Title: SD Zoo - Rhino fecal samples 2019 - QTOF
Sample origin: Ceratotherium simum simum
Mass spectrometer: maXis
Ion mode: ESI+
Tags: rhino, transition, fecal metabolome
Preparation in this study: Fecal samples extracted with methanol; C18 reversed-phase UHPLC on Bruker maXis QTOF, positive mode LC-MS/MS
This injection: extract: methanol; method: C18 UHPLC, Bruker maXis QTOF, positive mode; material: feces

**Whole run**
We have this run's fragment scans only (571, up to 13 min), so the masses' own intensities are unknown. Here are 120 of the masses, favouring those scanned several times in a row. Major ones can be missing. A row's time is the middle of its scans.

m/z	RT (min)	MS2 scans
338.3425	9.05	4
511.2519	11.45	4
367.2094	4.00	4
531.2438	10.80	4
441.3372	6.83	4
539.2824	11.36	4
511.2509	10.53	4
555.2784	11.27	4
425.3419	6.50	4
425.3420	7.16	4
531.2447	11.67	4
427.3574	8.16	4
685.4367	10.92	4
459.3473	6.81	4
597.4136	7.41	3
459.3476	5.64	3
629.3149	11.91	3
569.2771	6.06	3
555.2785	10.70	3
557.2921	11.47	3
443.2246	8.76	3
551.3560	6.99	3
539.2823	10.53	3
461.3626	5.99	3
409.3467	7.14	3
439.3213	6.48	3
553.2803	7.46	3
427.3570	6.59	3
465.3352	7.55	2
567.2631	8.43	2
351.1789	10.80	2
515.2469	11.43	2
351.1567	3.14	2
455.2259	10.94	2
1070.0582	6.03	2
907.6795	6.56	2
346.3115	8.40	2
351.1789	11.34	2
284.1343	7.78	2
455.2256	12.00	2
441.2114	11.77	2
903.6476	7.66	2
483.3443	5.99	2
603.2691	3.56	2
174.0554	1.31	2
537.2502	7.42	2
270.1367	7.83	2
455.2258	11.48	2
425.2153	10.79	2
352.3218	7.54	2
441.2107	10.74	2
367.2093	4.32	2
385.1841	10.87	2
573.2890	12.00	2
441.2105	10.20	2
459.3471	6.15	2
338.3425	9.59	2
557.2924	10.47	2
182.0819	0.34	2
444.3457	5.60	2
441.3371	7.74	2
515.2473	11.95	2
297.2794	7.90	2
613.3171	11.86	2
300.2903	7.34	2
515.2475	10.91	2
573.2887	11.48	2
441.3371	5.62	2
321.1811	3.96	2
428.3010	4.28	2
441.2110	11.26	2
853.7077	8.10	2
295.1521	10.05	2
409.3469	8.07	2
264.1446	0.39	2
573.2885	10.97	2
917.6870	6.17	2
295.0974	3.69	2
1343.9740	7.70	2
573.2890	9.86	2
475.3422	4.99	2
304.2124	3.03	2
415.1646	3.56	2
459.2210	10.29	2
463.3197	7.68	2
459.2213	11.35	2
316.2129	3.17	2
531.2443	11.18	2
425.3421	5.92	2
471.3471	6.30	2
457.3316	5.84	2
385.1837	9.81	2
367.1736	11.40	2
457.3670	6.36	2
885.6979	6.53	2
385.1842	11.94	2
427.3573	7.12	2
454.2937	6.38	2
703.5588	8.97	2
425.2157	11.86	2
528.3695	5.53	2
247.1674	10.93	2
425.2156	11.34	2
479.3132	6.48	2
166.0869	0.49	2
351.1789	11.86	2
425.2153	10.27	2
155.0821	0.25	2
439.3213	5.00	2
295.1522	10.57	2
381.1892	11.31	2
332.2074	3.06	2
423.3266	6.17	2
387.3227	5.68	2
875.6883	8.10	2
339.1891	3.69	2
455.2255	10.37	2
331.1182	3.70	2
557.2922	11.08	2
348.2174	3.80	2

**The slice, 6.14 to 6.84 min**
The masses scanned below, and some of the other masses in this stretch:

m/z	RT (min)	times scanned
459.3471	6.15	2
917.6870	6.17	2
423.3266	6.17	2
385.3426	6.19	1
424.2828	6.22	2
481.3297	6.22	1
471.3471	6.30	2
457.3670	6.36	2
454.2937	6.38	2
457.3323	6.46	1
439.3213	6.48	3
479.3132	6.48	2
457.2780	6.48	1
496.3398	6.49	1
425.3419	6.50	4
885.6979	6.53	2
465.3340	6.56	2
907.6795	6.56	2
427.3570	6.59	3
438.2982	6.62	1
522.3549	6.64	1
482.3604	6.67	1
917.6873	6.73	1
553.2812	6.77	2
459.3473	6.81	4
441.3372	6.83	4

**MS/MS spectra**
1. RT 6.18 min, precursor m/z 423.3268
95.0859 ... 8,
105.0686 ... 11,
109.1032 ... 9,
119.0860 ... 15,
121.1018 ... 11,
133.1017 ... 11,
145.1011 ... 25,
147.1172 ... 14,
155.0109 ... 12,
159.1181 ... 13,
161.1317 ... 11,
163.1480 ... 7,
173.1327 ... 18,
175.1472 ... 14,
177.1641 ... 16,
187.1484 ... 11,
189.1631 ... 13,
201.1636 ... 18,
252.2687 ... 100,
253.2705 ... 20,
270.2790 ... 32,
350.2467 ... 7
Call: Tentative composition C27H44NaO2+. This ion alone may not settle the call. Confidence 0.88.
Annotated peaks: 95.0859 C7H11+; 119.0860 C9H11+; 121.1018 C9H13+; 133.1017 C10H13+; 145.1011 C11H13+; 147.1172 C11H15+; 159.1181 C12H15+; 163.1480 C12H19+; 173.1327 C13H17+; 177.1641 C13H21+; 187.1484 C14H19+

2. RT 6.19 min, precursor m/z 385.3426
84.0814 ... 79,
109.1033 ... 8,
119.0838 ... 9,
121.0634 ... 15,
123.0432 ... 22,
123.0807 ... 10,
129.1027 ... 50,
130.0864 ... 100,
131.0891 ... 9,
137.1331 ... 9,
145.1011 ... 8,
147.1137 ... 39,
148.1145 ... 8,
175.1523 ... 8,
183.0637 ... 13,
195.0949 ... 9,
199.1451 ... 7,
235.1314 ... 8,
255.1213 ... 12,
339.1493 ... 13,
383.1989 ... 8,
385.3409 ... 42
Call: Tentatively Lys-C16:0, CCCCCCCCCCCCCCCC(=O)NC(CCCCN)C(=O)O or a related isomer (C22H44N2O3, [M+H]+). Confidence 0.58. Class: Carboxylic acids and derivatives.
Structure candidates for C22H44N2O3 [M+H]+, most likely first: 15% Lys-C16:0, CCCCCCCCCCCCCCCC(=O)NC(CCCCN)C(=O)O; 11% 2-amino-6-(hexadecanoylamino)hexanoic acid, CCCCCCCCCCCCCCCC(=O)NCCCCC(N)C(=O)O; 74% none of these
Annotated peaks: 84.0814 C5H10N+; 123.0807 C8H11O+; 129.1027 C6H13N2O+; 130.0864 C6H12NO2+; 137.1331 C10H17+; 145.1011 C11H13+; 147.1137 C6H15N2O2+; 199.1451 C10H19N2O2+ (C12H26O lost); 385.3409 C22H45N2O3+ (precursor)

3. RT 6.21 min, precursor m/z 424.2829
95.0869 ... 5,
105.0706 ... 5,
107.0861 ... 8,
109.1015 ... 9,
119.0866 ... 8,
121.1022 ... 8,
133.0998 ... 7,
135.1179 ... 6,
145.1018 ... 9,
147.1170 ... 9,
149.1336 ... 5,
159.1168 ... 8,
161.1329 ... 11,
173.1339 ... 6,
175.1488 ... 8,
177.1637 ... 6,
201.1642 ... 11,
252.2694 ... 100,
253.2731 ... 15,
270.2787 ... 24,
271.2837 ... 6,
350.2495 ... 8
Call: Likely the lipid LPE O-15:1 (C20H42NO6P, [M+H]+). This scan alone may not settle the call. Confidence 0.83.
Annotated peaks: 95.0869 C7H11+; 105.0706 C8H9+; 107.0861 C8H11+; 109.1015 C8H13+; 119.0866 C9H11+; 121.1022 C9H13+; 135.1179 C10H15+; 145.1018 C11H13+; 147.1170 C11H15+; 149.1336 C11H17+; 159.1168 C12H15+; 161.1329 C12H17+; 173.1339 C13H17+; 175.1488 C13H19+; 177.1637 C13H21+; 201.1642 C15H21+; 252.2694 C17H34N+ (C3H9O6P lost); 270.2787 C17H36NO+ (C3H7O5P lost); 350.2495 C17H37NO4P+ (C3H6O2 lost)

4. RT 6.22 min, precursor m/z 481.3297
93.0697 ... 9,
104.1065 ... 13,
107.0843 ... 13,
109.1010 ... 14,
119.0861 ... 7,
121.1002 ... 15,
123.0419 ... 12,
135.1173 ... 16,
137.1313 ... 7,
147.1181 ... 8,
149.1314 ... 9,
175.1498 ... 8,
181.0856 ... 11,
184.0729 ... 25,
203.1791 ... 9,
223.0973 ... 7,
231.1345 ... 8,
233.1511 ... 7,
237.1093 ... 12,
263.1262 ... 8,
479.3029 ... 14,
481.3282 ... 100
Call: Small ions: 147.1181 C11H15+, 135.1173 C10H15+, 119.0861 C9H11+, 104.1065 C5H14NO+.

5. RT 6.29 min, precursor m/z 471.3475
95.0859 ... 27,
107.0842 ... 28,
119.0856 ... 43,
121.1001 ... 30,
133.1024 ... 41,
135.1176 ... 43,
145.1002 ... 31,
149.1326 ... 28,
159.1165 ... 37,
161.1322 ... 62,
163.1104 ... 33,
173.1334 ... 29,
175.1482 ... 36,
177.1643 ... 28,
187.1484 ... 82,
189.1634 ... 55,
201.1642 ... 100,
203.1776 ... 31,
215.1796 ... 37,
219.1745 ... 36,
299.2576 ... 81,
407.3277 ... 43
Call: Tentative composition C30H47O4+. This scan alone may not settle the call. Confidence 0.79.
Annotated peaks: 95.0859 C7H11+; 119.0856 C9H11+; 121.1001 C9H13+; 133.1024 C10H13+; 135.1176 C10H15+; 145.1002 C11H13+; 149.1326 C11H17+; 159.1165 C12H15+; 161.1322 C12H17+; 173.1334 C13H17+; 175.1482 C13H19+; 177.1643 C13H21+; 187.1484 C14H19+; 189.1634 C14H21+; 201.1642 C15H21+; 215.1796 C16H23+; 219.1745 C15H23O+; 299.2576 C18H35O3+ (C12H12O lost)

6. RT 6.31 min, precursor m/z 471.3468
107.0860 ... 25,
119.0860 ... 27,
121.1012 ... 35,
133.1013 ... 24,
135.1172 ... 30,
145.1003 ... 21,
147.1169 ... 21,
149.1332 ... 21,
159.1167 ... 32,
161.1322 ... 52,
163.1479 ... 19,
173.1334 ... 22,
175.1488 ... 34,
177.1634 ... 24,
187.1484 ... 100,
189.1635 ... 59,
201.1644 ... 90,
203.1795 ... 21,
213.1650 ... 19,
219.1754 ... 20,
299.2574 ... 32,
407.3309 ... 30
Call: Ion C30H47O4+, likely [M+H]+ of C30H46O4; structure open. Confidence 0.79. Class: Prenol lipids.
Structure candidates, most likely first: 8% CC1(C)CCC2(C(=O)O)CCC3(C)C(=CCC4C5(C)CCC(=O)C(C)(CO)C5CCC43C)C2C1 as [M+H]+; 7% C=C(C)C1CCC2(C(=O)O)CCC3(C)C(CCC4C5(C)CCC(=O)C(C)(C)C5C(O)CC43C)C12 as [M+H]+; 3% Asiatic Acid, CC1CCC2(C(=O)O)CCC3(C)C(=CCC4C5(C)CC(O)C(O)C(C)(CO)C5CCC43C)C2C1C as [M+H-H2O]+; 82% none of these
Annotated peaks: 107.0860 C8H11+; 119.0860 C9H11+; 121.1012 C9H13+; 133.1013 C10H13+; 135.1172 C10H15+; 145.1003 C11H13+; 147.1169 C11H15+; 149.1332 C11H17+; 159.1167 C12H15+; 161.1322 C12H17+; 163.1479 C12H19+; 173.1334 C13H17+; 175.1488 C13H19+; 177.1634 C13H21+; 187.1484 C14H19+; 189.1635 C14H21+; 201.1644 C15H21+; 203.1795 C15H23+; 213.1650 C16H21+; 219.1754 C15H23O+; 299.2574 C18H35O3+ (C12H12O lost); 407.3309 C29H43O+ (CH2O2 + H2O lost)

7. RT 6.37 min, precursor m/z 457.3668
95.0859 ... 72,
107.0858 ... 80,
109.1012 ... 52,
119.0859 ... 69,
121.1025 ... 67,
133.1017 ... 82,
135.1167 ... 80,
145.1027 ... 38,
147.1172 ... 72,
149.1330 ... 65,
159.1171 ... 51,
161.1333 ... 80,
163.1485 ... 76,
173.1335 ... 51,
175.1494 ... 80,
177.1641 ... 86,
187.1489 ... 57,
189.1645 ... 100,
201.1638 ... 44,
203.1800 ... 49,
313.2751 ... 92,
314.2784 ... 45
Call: The ion is C30H49O3+. Confidence 1.00.
Annotated peaks: 95.0859 C7H11+; 107.0858 C8H11+; 109.1012 C8H13+; 119.0859 C9H11+; 121.1025 C9H13+; 133.1017 C10H13+; 135.1167 C10H15+; 145.1027 C11H13+; 147.1172 C11H15+; 149.1330 C11H17+; 159.1171 C12H15+; 161.1333 C12H17+; 163.1485 C12H19+; 173.1335 C13H17+; 175.1494 C13H19+; 177.1641 C13H21+; 187.1489 C14H19+; 189.1645 C14H21+; 201.1638 C15H21+; 203.1800 C15H23+; 313.2751 C19H37O3+ (C11H12 lost)

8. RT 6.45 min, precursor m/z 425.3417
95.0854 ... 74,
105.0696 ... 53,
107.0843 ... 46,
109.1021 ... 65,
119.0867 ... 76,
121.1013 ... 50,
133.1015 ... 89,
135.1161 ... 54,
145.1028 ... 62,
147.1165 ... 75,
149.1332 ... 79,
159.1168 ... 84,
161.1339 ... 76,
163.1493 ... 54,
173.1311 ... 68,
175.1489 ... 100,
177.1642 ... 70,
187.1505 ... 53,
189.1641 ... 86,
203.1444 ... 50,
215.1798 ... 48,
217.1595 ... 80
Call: The ion is C29H45O2+. Confidence 0.93.
Annotated peaks: 95.0854 C7H11+; 105.0696 C8H9+; 109.1021 C8H13+; 119.0867 C9H11+; 121.1013 C9H13+; 133.1015 C10H13+; 135.1161 C10H15+; 145.1028 C11H13+; 147.1165 C11H15+; 149.1332 C11H17+; 159.1168 C12H15+; 161.1339 C12H17+; 163.1493 C12H19+; 175.1489 C13H19+; 177.1642 C13H21+; 187.1505 C14H19+; 189.1641 C14H21+; 203.1444 C14H19O+; 215.1798 C16H23+; 217.1595 C15H21O+

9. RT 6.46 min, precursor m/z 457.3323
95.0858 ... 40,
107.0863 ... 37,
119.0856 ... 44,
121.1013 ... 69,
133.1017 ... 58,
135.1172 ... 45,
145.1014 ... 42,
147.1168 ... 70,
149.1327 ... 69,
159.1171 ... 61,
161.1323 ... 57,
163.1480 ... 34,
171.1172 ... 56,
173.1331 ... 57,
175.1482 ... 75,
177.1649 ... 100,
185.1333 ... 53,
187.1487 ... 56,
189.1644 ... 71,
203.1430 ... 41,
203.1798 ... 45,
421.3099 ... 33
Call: Level 3: related to the [M+H]+ ion of Betulonic acid, C=C(C)C1CCC2(C(=O)O)CCC3(C)C(CCC4C5(C)CCC(=O)C(C)(C)C5CCC43C)C12, with +O -CH2 (+1.9793 Da). Formula C29H44O4, [M+H]+. The link is tentative.
Annotated peaks: 95.0858 C7H11+; 107.0863 C8H11+; 119.0856 C9H11+; 121.1013 C9H13+; 133.1017 C10H13+; 135.1172 C10H15+; 145.1014 C11H13+; 147.1168 C11H15+; 149.1327 C11H17+; 159.1171 C12H15+; 161.1323 C12H17+; 163.1480 C12H19+; 171.1172 C13H15+; 173.1331 C13H17+; 175.1482 C13H19+; 177.1649 C13H21+; 185.1333 C14H17+; 187.1487 C14H19+; 189.1644 C14H21+; 203.1430 C14H19O+; 203.1798 C15H23+

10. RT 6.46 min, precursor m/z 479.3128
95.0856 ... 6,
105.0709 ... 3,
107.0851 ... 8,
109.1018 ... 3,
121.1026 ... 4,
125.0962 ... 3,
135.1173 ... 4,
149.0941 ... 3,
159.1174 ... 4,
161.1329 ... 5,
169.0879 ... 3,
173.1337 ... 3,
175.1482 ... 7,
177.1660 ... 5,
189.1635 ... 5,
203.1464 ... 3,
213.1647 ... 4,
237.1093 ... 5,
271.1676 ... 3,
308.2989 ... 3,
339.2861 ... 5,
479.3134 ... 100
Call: Elutes with scan 9, and together they fit one molecule, C29H44O4, as [M+H]+ there and [M+Na]+ here. The ion is then C29H44NaO4+.
Annotated peaks: 95.0856 C7H11+; 105.0709 C8H9+; 107.0851 C8H11+; 109.1018 C8H13+; 121.1026 C9H13+; 125.0962 C8H13O+; 135.1173 C10H15+; 149.0941 C8H14NaO+; 159.1174 C12H15+; 161.1329 C12H17+; 169.0879 C9H13O3+; 173.1337 C13H17+; 175.1482 C13H19+; 177.1660 C13H21+; 213.1647 C16H21+; 479.3134 C29H44NaO4+ (precursor)

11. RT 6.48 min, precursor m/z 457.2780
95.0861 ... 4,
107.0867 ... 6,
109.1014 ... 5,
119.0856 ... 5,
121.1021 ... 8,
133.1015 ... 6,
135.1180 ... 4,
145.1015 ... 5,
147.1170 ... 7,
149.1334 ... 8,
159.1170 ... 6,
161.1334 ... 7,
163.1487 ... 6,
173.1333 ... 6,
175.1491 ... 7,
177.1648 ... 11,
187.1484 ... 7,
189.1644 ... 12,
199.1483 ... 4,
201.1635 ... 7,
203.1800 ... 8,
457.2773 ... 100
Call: Tentatively Bis[2-(2-butoxyethoxy)ethyl] hexandioate, CCCCOCCOCCOC(=O)CCCCC(=O)OCCOCCOCCCC or a related isomer (C22H42O8, [M+Na]+). This ion alone may not settle the call. Confidence 0.51.
Annotated peaks: 95.0861 C7H11+; 107.0867 C8H11+; 109.1014 C8H13+; 119.0856 C9H11+; 121.1021 C9H13+; 133.1015 C10H13+; 135.1180 C10H15+; 145.1015 C11H13+; 147.1170 C11H15+; 149.1334 C11H17+; 159.1170 C12H15+; 161.1334 C12H17+; 163.1487 C12H19+; 173.1333 C13H17+; 175.1491 C13H19+; 177.1648 C13H21+; 187.1484 C14H19+; 189.1644 C14H21+; 199.1483 C15H19+; 203.1800 C15H23+; 457.2773 C22H42NaO8+ (precursor)

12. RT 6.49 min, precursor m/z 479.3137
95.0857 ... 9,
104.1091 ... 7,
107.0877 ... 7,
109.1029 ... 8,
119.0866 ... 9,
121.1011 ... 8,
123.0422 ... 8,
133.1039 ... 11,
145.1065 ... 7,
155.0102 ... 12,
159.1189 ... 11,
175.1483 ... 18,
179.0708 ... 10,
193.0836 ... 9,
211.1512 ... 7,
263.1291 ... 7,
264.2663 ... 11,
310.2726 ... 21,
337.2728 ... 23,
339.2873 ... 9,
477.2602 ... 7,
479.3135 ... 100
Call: Comes out with scan 9, and the two masses fit one molecule, C29H44O4, as [M+H]+ there and [M+Na]+ here. The ion is then C29H44NaO4+.
Annotated peaks: 95.0857 C7H11+; 109.1029 C8H13+; 119.0866 C9H11+; 121.1011 C9H13+; 159.1189 C12H15+; 175.1483 C13H19+; 179.0708 C10H11O3+; 193.0836 C9H14NaO3+; 263.1291 C15H19O4+; 479.3135 C29H44NaO4+ (precursor)

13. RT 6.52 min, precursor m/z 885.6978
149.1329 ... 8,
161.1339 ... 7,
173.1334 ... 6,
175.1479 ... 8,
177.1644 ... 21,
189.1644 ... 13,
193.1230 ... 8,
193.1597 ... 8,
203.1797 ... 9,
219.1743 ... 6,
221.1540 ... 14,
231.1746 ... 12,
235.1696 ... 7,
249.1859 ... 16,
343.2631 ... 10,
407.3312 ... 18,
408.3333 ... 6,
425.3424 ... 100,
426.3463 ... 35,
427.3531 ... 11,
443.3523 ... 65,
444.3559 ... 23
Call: Tentative composition C58H93O6+. Confidence 0.78.
Annotated peaks: 149.1329 C11H17+; 161.1339 C12H17+; 173.1334 C13H17+; 175.1479 C13H19+; 177.1644 C13H21+; 189.1644 C14H21+; 193.1230 C12H17O2+; 193.1597 C13H21O+; 203.1797 C15H23+; 219.1743 C15H23O+; 221.1540 C14H21O2+; 231.1746 C16H23O+; 235.1696 C15H23O2+; 249.1859 C16H25O2+; 343.2631 C23H35O2+; 407.3312 C29H43O+; 425.3424 C29H45O2+; 443.3523 C29H47O3+

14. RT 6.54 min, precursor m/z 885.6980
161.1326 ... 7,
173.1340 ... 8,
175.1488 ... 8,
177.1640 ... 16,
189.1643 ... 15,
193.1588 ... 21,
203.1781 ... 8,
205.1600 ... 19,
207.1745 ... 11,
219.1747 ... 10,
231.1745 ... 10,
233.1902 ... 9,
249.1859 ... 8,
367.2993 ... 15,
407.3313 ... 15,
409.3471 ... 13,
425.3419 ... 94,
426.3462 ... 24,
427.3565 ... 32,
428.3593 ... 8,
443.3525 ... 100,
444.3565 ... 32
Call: Tentative composition C58H93O6+. Confidence 0.78.
Annotated peaks: 161.1326 C12H17+; 173.1340 C13H17+; 175.1488 C13H19+; 177.1640 C13H21+; 189.1643 C14H21+; 193.1588 C13H21O+; 205.1600 C14H21O+; 207.1745 C14H23O+; 219.1747 C15H23O+; 231.1745 C16H23O+; 233.1902 C16H25O+; 249.1859 C16H25O2+; 367.2993 C26H39O+; 407.3313 C29H43O+; 409.3471 C29H45O+; 425.3419 C29H45O2+; 427.3565 C29H47O2+; 443.3525 C29H47O3+

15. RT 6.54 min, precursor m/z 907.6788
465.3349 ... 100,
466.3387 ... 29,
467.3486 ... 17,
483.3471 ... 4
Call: Tentative composition C58H92NaO6+. Confidence 0.83.
Annotated peaks: 467.3486 C29H48NaO3+

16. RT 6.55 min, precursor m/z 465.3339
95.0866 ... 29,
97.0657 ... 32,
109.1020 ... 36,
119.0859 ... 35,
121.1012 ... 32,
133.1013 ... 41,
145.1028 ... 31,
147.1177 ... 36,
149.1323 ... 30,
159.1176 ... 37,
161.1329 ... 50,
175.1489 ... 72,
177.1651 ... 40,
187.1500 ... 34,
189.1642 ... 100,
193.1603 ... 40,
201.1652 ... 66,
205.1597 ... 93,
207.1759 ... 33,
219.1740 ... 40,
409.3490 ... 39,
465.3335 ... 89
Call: Ion C29H46NaO3+, likely [M+Na]+ of C29H46O3; structure open. Confidence 0.84.
Annotated peaks: 95.0866 C7H11+; 97.0657 C6H9O+; 109.1020 C8H13+; 119.0859 C9H11+; 121.1012 C9H13+; 133.1013 C10H13+; 145.1028 C11H13+; 147.1177 C11H15+; 149.1323 C11H17+; 159.1176 C12H15+; 161.1329 C12H17+; 175.1489 C13H19+; 177.1651 C13H21+; 187.1500 C14H19+; 189.1642 C14H21+; 193.1603 C13H21O+; 201.1652 C15H21+; 205.1597 C14H21O+; 207.1759 C14H23O+; 465.3335 C29H46NaO3+ (precursor)

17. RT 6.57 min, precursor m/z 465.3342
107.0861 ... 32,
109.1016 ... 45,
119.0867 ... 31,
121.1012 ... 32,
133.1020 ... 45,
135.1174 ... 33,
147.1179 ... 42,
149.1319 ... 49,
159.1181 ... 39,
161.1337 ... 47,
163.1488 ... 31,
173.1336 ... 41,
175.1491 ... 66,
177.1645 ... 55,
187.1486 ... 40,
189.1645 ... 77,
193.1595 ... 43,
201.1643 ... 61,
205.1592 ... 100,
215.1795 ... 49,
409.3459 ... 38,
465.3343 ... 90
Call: Ion C29H46NaO3+, likely [M+Na]+ of C29H46O3; structure open. Confidence 0.84.
Annotated peaks: 107.0861 C8H11+; 109.1016 C8H13+; 119.0867 C9H11+; 121.1012 C9H13+; 133.1020 C10H13+; 135.1174 C10H15+; 147.1179 C11H15+; 159.1181 C12H15+; 161.1337 C12H17+; 163.1488 C12H19+; 173.1336 C13H17+; 175.1491 C13H19+; 177.1645 C13H21+; 187.1486 C14H19+; 189.1645 C14H21+; 193.1595 C13H21O+; 201.1643 C15H21+; 205.1592 C14H21O+; 465.3343 C29H46NaO3+ (precursor)

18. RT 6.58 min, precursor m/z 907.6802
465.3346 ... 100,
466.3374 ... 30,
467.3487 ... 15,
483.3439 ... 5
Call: Comes out with scan 16, and together they fit one molecule, C29H46O3, as [M+Na]+ there and [2M+Na]+ here. The ion is then C58H92NaO6+.
Annotated peaks: 467.3487 C29H48NaO3+

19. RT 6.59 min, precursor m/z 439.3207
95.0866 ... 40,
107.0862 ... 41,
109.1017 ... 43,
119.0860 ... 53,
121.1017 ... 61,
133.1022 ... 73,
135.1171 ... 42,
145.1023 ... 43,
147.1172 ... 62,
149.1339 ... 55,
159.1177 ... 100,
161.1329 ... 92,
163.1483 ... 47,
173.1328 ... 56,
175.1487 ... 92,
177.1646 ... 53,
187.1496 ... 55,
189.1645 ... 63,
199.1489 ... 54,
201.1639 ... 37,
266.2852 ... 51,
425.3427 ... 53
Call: Elutes with scan 9, and the two masses fit one molecule, C29H44O4, as [M+H]+ there and [M+H-H2O]+ here. That would make the ion C29H43O3+.
Annotated peaks: 95.0866 C7H11+; 107.0862 C8H11+; 109.1017 C8H13+; 119.0860 C9H11+; 121.1017 C9H13+; 133.1022 C10H13+; 135.1171 C10H15+; 145.1023 C11H13+; 147.1172 C11H15+; 149.1339 C11H17+; 159.1177 C12H15+; 161.1329 C12H17+; 163.1483 C12H19+; 173.1328 C13H17+; 175.1487 C13H19+; 177.1646 C13H21+; 187.1496 C14H19+; 189.1645 C14H21+; 199.1489 C15H19+; 201.1639 C15H21+

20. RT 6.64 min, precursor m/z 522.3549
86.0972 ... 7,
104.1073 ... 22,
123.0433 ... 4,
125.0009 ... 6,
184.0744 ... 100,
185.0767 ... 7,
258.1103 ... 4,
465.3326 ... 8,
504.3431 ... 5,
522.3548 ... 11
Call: lysophosphatidylcholine; LPC 18:1; C26H52NO7P; [M+H]+.
Annotated peaks: 86.0972 C5H12N+; 104.1073 C5H14NO+; 125.0009 C2H6O4P+; 184.0744 C5H15NO4P+; 258.1103 C8H21NO6P+; 465.3326 C24H50O6P+ (C2H3NO lost); 504.3431 C26H51NO6P+ (H2O lost); 522.3548 C26H53NO7P+ (precursor)

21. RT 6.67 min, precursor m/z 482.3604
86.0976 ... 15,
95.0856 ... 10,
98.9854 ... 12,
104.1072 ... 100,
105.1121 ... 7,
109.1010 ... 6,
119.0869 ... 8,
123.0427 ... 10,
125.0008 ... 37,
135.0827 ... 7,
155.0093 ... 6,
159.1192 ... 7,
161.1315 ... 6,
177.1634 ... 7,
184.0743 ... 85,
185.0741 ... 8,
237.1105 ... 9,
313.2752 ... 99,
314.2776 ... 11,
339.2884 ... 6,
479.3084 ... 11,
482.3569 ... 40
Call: Ion C24H53NO6P+, likely [M+H]+ of C24H52NO6P; structure open. Confidence 0.95. Class: Glycerophospholipids.
Annotated peaks: 86.0976 C5H12N+; 95.0856 C7H11+; 98.9854 H4O4P+; 104.1072 C5H14NO+; 109.1010 C8H13+; 119.0869 C9H11+; 125.0008 C2H6O4P+; 161.1315 C12H17+; 177.1634 C13H21+; 184.0743 C5H15NO4P+; 313.2752 C19H37O3+; 339.2884 C21H39O3+; 482.3569 C24H53NO6P+ (precursor)

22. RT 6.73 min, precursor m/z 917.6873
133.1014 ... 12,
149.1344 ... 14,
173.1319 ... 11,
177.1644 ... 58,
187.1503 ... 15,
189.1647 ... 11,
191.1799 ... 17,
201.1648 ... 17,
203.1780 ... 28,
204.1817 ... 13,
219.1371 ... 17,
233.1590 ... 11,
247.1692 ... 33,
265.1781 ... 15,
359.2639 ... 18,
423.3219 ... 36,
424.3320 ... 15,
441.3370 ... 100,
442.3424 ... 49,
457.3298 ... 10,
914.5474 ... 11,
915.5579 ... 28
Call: The ion is C58H93O8+. Confidence 0.94.
Annotated peaks: 133.1014 C10H13+; 149.1344 C11H17+; 173.1319 C13H17+; 177.1644 C13H21+; 187.1503 C14H19+; 189.1647 C14H21+; 191.1799 C14H23+; 201.1648 C15H21+; 219.1371 C14H19O2+; 247.1692 C16H23O2+; 441.3370 C29H45O3+; 457.3298 C29H45O4+

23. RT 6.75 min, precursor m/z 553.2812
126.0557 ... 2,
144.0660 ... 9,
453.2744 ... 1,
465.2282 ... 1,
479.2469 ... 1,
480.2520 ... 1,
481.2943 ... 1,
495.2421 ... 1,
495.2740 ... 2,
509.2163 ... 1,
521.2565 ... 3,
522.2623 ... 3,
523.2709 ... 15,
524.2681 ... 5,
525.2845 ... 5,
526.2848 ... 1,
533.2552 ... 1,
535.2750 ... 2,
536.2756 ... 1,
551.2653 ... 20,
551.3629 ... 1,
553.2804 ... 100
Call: Tentative composition C30H42NaO8+. This scan alone may not settle the call.

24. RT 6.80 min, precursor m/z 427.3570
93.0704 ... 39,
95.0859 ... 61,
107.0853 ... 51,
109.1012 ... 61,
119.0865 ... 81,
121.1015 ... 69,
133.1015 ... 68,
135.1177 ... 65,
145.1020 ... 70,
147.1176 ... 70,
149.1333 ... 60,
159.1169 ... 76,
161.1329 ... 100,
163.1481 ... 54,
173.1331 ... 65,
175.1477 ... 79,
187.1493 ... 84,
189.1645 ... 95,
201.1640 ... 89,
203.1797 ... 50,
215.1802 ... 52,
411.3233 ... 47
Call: The ion is C29H47O2+. Confidence 1.00.
Annotated peaks: 93.0704 C7H9+; 95.0859 C7H11+; 107.0853 C8H11+; 109.1012 C8H13+; 119.0865 C9H11+; 121.1015 C9H13+; 133.1015 C10H13+; 135.1177 C10H15+; 145.1020 C11H13+; 147.1176 C11H15+; 149.1333 C11H17+; 159.1169 C12H15+; 161.1329 C12H17+; 163.1481 C12H19+; 173.1331 C13H17+; 175.1477 C13H19+; 187.1493 C14H19+; 189.1645 C14H21+; 201.1640 C15H21+; 203.1797 C15H23+; 215.1802 C16H23+; 411.3233 C28H43O2+ (CH4 lost)

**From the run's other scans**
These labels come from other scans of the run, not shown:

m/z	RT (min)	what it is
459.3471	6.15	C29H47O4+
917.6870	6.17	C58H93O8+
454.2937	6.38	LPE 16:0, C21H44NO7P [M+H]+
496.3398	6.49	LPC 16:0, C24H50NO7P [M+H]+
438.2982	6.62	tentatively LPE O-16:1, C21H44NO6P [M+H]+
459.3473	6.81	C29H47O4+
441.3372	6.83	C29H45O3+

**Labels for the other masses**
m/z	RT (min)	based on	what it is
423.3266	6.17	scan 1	tentatively C27H44NaO2+
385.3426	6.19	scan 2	tentatively Lys-C16:0 or an isomer, C22H44N2O3 [M+H]+
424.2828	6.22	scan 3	likely LPE O-15:1, C20H42NO6P [M+H]+
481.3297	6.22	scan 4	unknown
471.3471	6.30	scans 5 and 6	probably C30H46O4 [M+H]+
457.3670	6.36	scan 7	C30H49O3+
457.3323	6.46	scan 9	probably C29H44O4 [M+H]+
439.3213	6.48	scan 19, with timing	probably [M+H-H2O]+ of the molecule that gives 457.3323 (C29H44O4)
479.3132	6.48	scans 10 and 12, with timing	probably [M+Na]+ of the molecule that gives 457.3323 (C29H44O4)
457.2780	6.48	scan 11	tentatively Bis[2-(2-butoxyethoxy)ethyl] hexandioate or an isomer, C22H42O8 [M+Na]+, usually a lab contaminant
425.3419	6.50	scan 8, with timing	probably [M+H-H2O]+ of the molecule that gives 465.3340 (C29H46O3)
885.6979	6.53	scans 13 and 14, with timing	probably [2M+H]+ of the molecule that gives 465.3340 (C29H46O3)
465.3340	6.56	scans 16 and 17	probably C29H46O3 [M+Na]+
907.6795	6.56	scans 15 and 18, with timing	probably [2M+Na]+ of the molecule that gives 465.3340 (C29H46O3)
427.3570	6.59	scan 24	C29H47O2+
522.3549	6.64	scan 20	LPC 18:1, C26H52NO7P [M+H]+
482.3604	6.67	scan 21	probably C24H52NO6P [M+H]+
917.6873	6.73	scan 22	C58H93O8+
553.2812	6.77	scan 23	tentatively C30H42NaO8+

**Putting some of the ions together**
- At 6.46 min, 3 masses probably come from one molecule, C29H44O4: 457.3323 [M+H]+, 479.3132 [M+Na]+ and 439.3213 [M+H-H2O]+.
- At 6.56 min, 4 masses probably come from one molecule, C29H46O3: 465.3340 [M+Na]+, 425.3419 [M+H-H2O]+, 885.6979 [2M+H]+ and 907.6795 [2M+Na]+.